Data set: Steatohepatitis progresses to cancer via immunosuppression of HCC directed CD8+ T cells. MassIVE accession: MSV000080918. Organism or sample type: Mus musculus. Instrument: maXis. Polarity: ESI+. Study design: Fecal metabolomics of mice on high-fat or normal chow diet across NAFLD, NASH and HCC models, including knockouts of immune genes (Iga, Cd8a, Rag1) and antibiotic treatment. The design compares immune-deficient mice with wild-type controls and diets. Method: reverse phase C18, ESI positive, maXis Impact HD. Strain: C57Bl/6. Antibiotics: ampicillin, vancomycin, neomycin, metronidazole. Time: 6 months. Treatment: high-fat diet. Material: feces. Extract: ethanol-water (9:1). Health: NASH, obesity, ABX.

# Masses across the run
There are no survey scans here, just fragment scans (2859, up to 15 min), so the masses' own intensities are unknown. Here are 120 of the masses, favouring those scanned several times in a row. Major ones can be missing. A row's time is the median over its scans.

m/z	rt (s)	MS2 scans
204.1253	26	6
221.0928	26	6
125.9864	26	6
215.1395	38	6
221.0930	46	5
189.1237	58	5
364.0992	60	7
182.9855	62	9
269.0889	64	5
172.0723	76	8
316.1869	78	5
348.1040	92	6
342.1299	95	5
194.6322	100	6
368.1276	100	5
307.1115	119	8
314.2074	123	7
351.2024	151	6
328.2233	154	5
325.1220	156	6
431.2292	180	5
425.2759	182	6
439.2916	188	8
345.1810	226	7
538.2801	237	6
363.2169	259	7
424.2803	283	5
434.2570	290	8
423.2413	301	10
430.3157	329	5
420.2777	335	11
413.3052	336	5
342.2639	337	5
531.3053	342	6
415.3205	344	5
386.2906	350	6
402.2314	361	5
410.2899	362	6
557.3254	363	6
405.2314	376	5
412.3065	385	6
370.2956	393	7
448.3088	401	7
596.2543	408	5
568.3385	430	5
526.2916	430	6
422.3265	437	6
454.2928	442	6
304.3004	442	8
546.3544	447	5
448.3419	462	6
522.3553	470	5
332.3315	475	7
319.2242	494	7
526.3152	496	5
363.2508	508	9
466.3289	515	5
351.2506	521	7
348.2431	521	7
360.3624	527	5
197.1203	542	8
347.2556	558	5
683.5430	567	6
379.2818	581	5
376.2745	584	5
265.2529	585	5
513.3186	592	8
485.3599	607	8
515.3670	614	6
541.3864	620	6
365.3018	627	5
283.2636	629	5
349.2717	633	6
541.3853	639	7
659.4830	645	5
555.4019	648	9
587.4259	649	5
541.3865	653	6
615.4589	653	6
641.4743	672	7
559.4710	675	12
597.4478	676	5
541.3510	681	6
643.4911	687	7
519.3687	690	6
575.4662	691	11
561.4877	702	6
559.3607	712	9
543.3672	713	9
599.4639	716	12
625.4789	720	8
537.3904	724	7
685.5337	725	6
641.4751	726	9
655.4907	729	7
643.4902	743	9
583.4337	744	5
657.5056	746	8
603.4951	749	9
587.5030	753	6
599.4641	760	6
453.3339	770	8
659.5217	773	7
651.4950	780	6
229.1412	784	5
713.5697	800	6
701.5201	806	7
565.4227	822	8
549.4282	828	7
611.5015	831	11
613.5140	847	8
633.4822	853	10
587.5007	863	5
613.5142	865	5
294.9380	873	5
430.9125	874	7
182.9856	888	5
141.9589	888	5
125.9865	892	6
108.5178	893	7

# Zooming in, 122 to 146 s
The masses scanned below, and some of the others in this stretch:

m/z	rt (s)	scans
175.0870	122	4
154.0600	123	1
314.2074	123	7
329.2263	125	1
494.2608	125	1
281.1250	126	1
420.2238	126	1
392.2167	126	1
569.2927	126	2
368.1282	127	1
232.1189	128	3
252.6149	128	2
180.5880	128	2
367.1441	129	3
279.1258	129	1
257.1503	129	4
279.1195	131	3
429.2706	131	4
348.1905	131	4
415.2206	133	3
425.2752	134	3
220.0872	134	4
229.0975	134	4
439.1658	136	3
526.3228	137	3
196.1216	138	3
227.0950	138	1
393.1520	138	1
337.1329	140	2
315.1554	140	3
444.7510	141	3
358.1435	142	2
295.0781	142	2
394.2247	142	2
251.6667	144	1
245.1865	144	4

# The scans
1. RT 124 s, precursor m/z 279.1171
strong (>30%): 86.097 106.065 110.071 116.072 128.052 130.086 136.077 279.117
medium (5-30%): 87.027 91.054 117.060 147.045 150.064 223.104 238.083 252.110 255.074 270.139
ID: Fragments with one fitting formula: 110.071 C5H8N3+, 91.054 C7H7+, 86.097 C5H12N+. Possible markers: 110.071 (histidine immonium), 91.054 (benzyl or tropylium), 86.097 (leucine or isoleucine immonium).

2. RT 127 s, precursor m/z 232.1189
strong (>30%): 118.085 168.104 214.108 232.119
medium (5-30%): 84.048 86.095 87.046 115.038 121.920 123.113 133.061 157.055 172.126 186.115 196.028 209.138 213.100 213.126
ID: Best ion formula, uncertain: C10H18NO5+. A better scan would help confirm this.

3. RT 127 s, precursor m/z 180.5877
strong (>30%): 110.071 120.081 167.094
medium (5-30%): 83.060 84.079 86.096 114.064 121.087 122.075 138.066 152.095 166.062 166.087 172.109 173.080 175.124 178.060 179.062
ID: No annotation.

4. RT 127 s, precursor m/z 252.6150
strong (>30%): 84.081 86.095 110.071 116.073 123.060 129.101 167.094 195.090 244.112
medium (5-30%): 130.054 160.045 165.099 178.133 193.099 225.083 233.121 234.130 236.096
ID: Unknown.

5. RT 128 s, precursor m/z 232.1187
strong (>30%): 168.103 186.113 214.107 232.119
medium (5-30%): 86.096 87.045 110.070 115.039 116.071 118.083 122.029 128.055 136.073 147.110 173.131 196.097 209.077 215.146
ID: Best ion formula, uncertain: C10H18NO5+. (p = 0.90). Likely class: Carboxylic acids and derivatives.
Assigned peaks:
86.096: C5H12N+
87.045: C4H7O2+
115.039: C5H7O3+
116.071: C5H10NO2+
186.113: C9H16NO3+ (loss of CH2O2)
196.097: C10H14NO3+ (loss of 2 H2O)
214.107: C10H16NO4+ (loss of H2O)
232.119: C10H18NO5+ (precursor)

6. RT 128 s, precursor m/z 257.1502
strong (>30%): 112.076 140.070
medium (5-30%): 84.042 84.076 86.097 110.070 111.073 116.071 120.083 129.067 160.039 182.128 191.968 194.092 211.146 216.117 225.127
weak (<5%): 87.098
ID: Best ion formula, uncertain: C12H21N2O4+. A better scan would help confirm this. (p = 0.86).
Assigned peaks:
86.097: C5H12N+
112.076: C6H10NO+
116.071: C5H10NO2+
129.067: C5H9N2O2+
140.070: C7H10NO2+

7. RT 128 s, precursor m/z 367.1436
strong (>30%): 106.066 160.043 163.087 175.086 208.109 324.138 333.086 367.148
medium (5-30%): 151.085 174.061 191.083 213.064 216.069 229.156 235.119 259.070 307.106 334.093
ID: Ion C16H23N4O4S+, likely [M+H]+ of C16H22N4O4S; structure open. (p = 0.86).
Ranked candidates for C16H19N3O4S [M+NH4]+:
Ampicillin, CC1(C)SC2C(NC(=O)C(N)c3ccccc3)C(=O)N2C1C(=O)O, p=12%
none of these, p=88%
Assigned peaks:
106.066: C7H8N+
160.043: C6H10NO2S+
163.087: C9H11N2O+
175.086: C10H11N2O+
213.064: C4H13N4O4S+
216.069: C9H14NO3S+
235.119: C11H15N4O2+
324.138: C15H22N3O3S+ (loss of HNCO)
367.148: C16H23N4O4S+ (precursor)

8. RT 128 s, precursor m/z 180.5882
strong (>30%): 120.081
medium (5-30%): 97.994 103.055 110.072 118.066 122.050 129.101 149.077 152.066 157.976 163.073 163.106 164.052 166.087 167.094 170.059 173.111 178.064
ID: Unknown.

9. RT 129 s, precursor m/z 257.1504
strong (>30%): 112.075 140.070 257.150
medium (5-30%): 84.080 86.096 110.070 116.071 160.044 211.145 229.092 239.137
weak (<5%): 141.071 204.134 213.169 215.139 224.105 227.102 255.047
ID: Best ion formula, uncertain: C12H21N2O4+. A better scan would help confirm this. (p = 0.86).
Assigned peaks:
84.080: C5H10N+
86.096: C5H12N+
112.075: C6H10NO+
116.071: C5H10NO2+
140.070: C7H10NO2+
141.071: C11H9+
211.145: C11H19N2O2+ (loss of CH2O2)
257.150: C12H21N2O4+ (precursor)

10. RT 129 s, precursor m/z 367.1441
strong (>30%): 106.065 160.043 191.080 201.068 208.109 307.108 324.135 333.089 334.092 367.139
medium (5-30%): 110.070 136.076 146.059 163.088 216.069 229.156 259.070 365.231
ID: Ion C16H23N4O4S+, likely [M+H]+ of C16H22N4O4S; structure open.

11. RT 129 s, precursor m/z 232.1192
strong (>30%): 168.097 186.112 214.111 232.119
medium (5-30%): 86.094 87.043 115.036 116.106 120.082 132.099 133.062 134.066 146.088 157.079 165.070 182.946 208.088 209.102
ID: Unassigned.

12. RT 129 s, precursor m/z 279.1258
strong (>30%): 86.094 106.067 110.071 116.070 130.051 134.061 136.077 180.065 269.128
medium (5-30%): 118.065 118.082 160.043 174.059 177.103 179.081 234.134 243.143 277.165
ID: Fragments with one fitting formula: 118.065 C8H8N+, 110.071 C5H8N3+. Possible markers: 110.071 (histidine immonium).

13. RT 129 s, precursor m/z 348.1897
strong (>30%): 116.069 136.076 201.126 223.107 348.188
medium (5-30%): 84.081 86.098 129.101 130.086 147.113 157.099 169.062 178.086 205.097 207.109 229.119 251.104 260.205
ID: Ion C16H27N3NaO4+, likely [M+Na]+ of C16H27N3O4; structure open. This ion alone may not settle the call. (p = 0.70).
Assigned peaks:
84.081: C5H10N+
130.086: C6H12NO2+
136.076: C8H10NO+
147.113: C6H15N2O2+
169.062: C10H10NaO+
178.086: C10H12NO2+
201.126: C12H18NaO+
205.097: C11H13N2O2+
223.107: C11H15N2O3+
229.119: C13H18NaO2+
348.188: C16H27N3NaO4+ (precursor)

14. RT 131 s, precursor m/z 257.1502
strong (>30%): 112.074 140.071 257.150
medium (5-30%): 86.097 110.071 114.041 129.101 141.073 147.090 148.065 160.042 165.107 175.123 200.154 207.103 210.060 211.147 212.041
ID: Best ion formula, uncertain: C12H21N2O4+. A better scan would help confirm this.

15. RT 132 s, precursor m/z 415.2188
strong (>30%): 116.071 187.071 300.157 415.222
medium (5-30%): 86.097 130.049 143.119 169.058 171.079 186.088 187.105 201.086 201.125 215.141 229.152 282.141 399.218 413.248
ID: Fragments with one fitting formula: 86.097 C5H12N+. Possible markers: 86.097 (leucine or isoleucine immonium).

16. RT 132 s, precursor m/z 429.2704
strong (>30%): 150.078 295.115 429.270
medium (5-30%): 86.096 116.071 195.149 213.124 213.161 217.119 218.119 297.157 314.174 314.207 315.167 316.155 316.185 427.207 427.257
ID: Best ion formula, uncertain: C20H37N4O6+.

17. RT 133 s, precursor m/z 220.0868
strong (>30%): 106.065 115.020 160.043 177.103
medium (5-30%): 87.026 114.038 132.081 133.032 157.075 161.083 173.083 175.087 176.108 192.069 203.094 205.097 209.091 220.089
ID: Fragments with one fitting formula: 132.081 C9H10N+, 106.065 C7H8N+.

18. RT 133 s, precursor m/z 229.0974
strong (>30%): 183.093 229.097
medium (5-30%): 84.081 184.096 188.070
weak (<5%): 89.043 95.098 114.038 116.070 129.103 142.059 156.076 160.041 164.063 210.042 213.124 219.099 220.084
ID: Ion C13H13N2O2+, likely [M+H]+ of C13H12N2O2; structure open. (p = 0.87).
Assigned peaks:
183.093: C12H11N2+ (loss of CH2O2)
188.070: C11H10NO2+ (loss of C2H3N)
229.097: C13H13N2O2+ (precursor)

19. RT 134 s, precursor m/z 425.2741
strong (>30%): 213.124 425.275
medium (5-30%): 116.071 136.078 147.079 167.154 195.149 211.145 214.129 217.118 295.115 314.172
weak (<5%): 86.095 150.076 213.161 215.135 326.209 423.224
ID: Fragments with one fitting formula: 167.154 C10H19N2+, 116.071 C5H10NO2+.

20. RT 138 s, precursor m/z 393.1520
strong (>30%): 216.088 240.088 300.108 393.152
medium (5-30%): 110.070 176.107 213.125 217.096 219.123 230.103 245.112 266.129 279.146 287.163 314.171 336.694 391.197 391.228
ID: [M+H]+ of C16H20N6O6; best candidate, uncertain: COC(=O)NC(C(=O)OC)C(O)Cc1c(C)nc2n(C)c3nc[nH]c3c(=O)n12. (p = 0.60). Likely class: Carboxylic acids and derivatives. A better scan would help confirm this.
Ranked candidates for C16H20N6O6 [M+H]+:
COC(=O)NC(C(=O)OC)C(O)Cc1c(C)nc2n(C)c3nc[nH]c3c(=O)n12, p=60%
none of these, p=40%
Assigned peaks:
110.070: C5H8N3+
176.107: C11H14NO+
213.125: C13H15N3+•
216.088: C10H10N5O+
217.096: C12H13N2O2+
230.103: C10H16NO5+
240.088: C12H10N5O+
245.112: C8H15N5O4+•
393.152: C16H21N6O6+ (precursor)

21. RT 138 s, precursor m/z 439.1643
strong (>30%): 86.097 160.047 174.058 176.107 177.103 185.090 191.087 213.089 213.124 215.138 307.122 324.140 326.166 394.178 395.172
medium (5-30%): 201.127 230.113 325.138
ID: Ion C19H27N4O6S+, likely [M+H]+ of C19H26N4O6S; structure open. A better scan would help confirm this. (p = 0.81).
Assigned peaks:
86.097: C5H12N+
174.058: C7H12NO2S+
176.107: C11H14NO+
201.127: C14H17O+
213.089: C12H11N3O+•
213.124: C10H17N2O3+
307.122: C14H19N4O2S+
326.166: C16H26N2O3S+•

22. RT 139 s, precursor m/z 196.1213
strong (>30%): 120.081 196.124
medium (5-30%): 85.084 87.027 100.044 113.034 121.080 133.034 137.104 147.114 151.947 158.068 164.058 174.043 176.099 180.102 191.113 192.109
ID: Fragments with one fitting formula: 120.081 C8H10N+. Possible markers: 120.081 (phenylalanine immonium).

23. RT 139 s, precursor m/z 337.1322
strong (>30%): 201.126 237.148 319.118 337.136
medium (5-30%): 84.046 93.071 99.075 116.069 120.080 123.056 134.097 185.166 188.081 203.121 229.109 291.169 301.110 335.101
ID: Precursor loses 2 H2O to 301.110. Fragments with one fitting formula: 134.097 C9H12N+, 123.056 C6H7N2O+.

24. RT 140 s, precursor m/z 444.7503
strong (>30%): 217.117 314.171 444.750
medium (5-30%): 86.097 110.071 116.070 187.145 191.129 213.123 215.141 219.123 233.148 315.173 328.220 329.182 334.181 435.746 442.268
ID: Fragments with one fitting formula: 110.071 C5H8N3+, 86.097 C5H12N+. Possible markers: 110.071 (histidine immonium), 86.097 (leucine or isoleucine immonium).

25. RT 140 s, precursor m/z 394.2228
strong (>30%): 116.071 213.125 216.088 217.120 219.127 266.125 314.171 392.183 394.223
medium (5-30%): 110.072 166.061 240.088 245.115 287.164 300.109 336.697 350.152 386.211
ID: Fragments with one fitting formula: 116.071 C5H10NO2+.

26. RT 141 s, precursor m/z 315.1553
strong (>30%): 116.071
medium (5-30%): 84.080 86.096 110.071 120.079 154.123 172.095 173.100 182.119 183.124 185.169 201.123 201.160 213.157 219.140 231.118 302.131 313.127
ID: Ion C14H23N2O6+, likely [M+H]+ of C14H22N2O6; structure open. (p = 0.76). Likely class: Carboxylic acids and derivatives.
Assigned peaks:
84.080: C5H10N+
86.096: C5H12N+
116.071: C5H10NO2+
154.123: C9H16NO+
182.119: C10H16NO2+
201.123: C9H17N2O3+
201.160: C10H21N2O2+

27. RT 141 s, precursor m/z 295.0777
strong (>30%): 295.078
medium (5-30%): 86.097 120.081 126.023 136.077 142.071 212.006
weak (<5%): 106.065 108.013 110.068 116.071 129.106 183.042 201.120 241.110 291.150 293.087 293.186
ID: Best ion formula, uncertain: C10H19N2O4S2+. The call may need more than this one scan.

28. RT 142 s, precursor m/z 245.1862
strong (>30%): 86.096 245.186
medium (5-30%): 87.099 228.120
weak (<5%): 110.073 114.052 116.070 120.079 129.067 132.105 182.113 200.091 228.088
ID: Ion C12H25N2O3+, likely [M+H]+ of C12H24N2O3; structure open. (p = 0.83). Likely class: Carboxylic acids and derivatives. A better scan would help confirm this.
Ranked candidates for C12H24N2O3 [M+H]+:
Leucylleucine, CC(C)CC(N)C(=O)NC(CC(C)C)C(=O)O, p=8%
H-Leu-Ile-OH, CCC(C)C(NC(=O)C(N)CC(C)C)C(=O)O, p=6%
none of these, p=86%
Assigned peaks:
86.096: C5H12N+
116.070: C5H10NO2+
245.186: C12H25N2O3+ (precursor)

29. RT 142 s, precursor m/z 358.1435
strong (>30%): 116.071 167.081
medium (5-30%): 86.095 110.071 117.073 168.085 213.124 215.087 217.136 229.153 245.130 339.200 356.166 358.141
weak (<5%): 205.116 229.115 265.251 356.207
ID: Fragments with one fitting formula: 116.071 C5H10NO2+, 110.071 C5H8N3+.

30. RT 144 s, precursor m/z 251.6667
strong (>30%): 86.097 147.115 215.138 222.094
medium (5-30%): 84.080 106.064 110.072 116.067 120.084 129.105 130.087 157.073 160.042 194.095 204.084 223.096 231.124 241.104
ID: Not annotated.

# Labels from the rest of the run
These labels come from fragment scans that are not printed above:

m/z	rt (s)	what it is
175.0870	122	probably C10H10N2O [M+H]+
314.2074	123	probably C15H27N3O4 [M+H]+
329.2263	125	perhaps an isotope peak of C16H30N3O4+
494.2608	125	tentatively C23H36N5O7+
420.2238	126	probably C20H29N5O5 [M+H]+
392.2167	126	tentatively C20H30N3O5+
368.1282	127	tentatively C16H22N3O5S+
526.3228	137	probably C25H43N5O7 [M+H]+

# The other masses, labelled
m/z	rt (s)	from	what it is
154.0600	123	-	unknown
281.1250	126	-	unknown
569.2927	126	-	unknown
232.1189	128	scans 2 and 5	tentatively C10H18NO5+
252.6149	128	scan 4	unknown
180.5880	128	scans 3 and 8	unknown
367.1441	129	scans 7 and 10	probably C16H22N4O4S [M+H]+
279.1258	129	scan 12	unknown
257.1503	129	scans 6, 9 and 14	tentatively C12H21N2O4+
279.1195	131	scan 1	unknown
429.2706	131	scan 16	tentatively C20H37N4O6+
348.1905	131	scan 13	probably C16H27N3O4 [M+Na]+
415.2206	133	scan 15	unknown
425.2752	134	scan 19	unknown
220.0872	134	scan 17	unknown
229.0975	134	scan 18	probably C13H12N2O2 [M+H]+
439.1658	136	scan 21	probably C19H26N4O6S [M+H]+
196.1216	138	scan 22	unknown
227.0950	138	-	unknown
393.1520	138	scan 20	tentatively COC(=O)NC(C(=O)OC)C(O)Cc1c(C)nc2n(C)c3nc[nH]c3c(=O)n12, C16H20N6O6 [M+H]+
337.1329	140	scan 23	unknown
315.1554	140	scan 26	probably C14H22N2O6 [M+H]+
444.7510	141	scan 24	unknown
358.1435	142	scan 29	unknown
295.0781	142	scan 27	tentatively C10H19N2O4S2+
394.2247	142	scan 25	unknown
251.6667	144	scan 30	unknown
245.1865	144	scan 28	probably C12H24N2O3 [M+H]+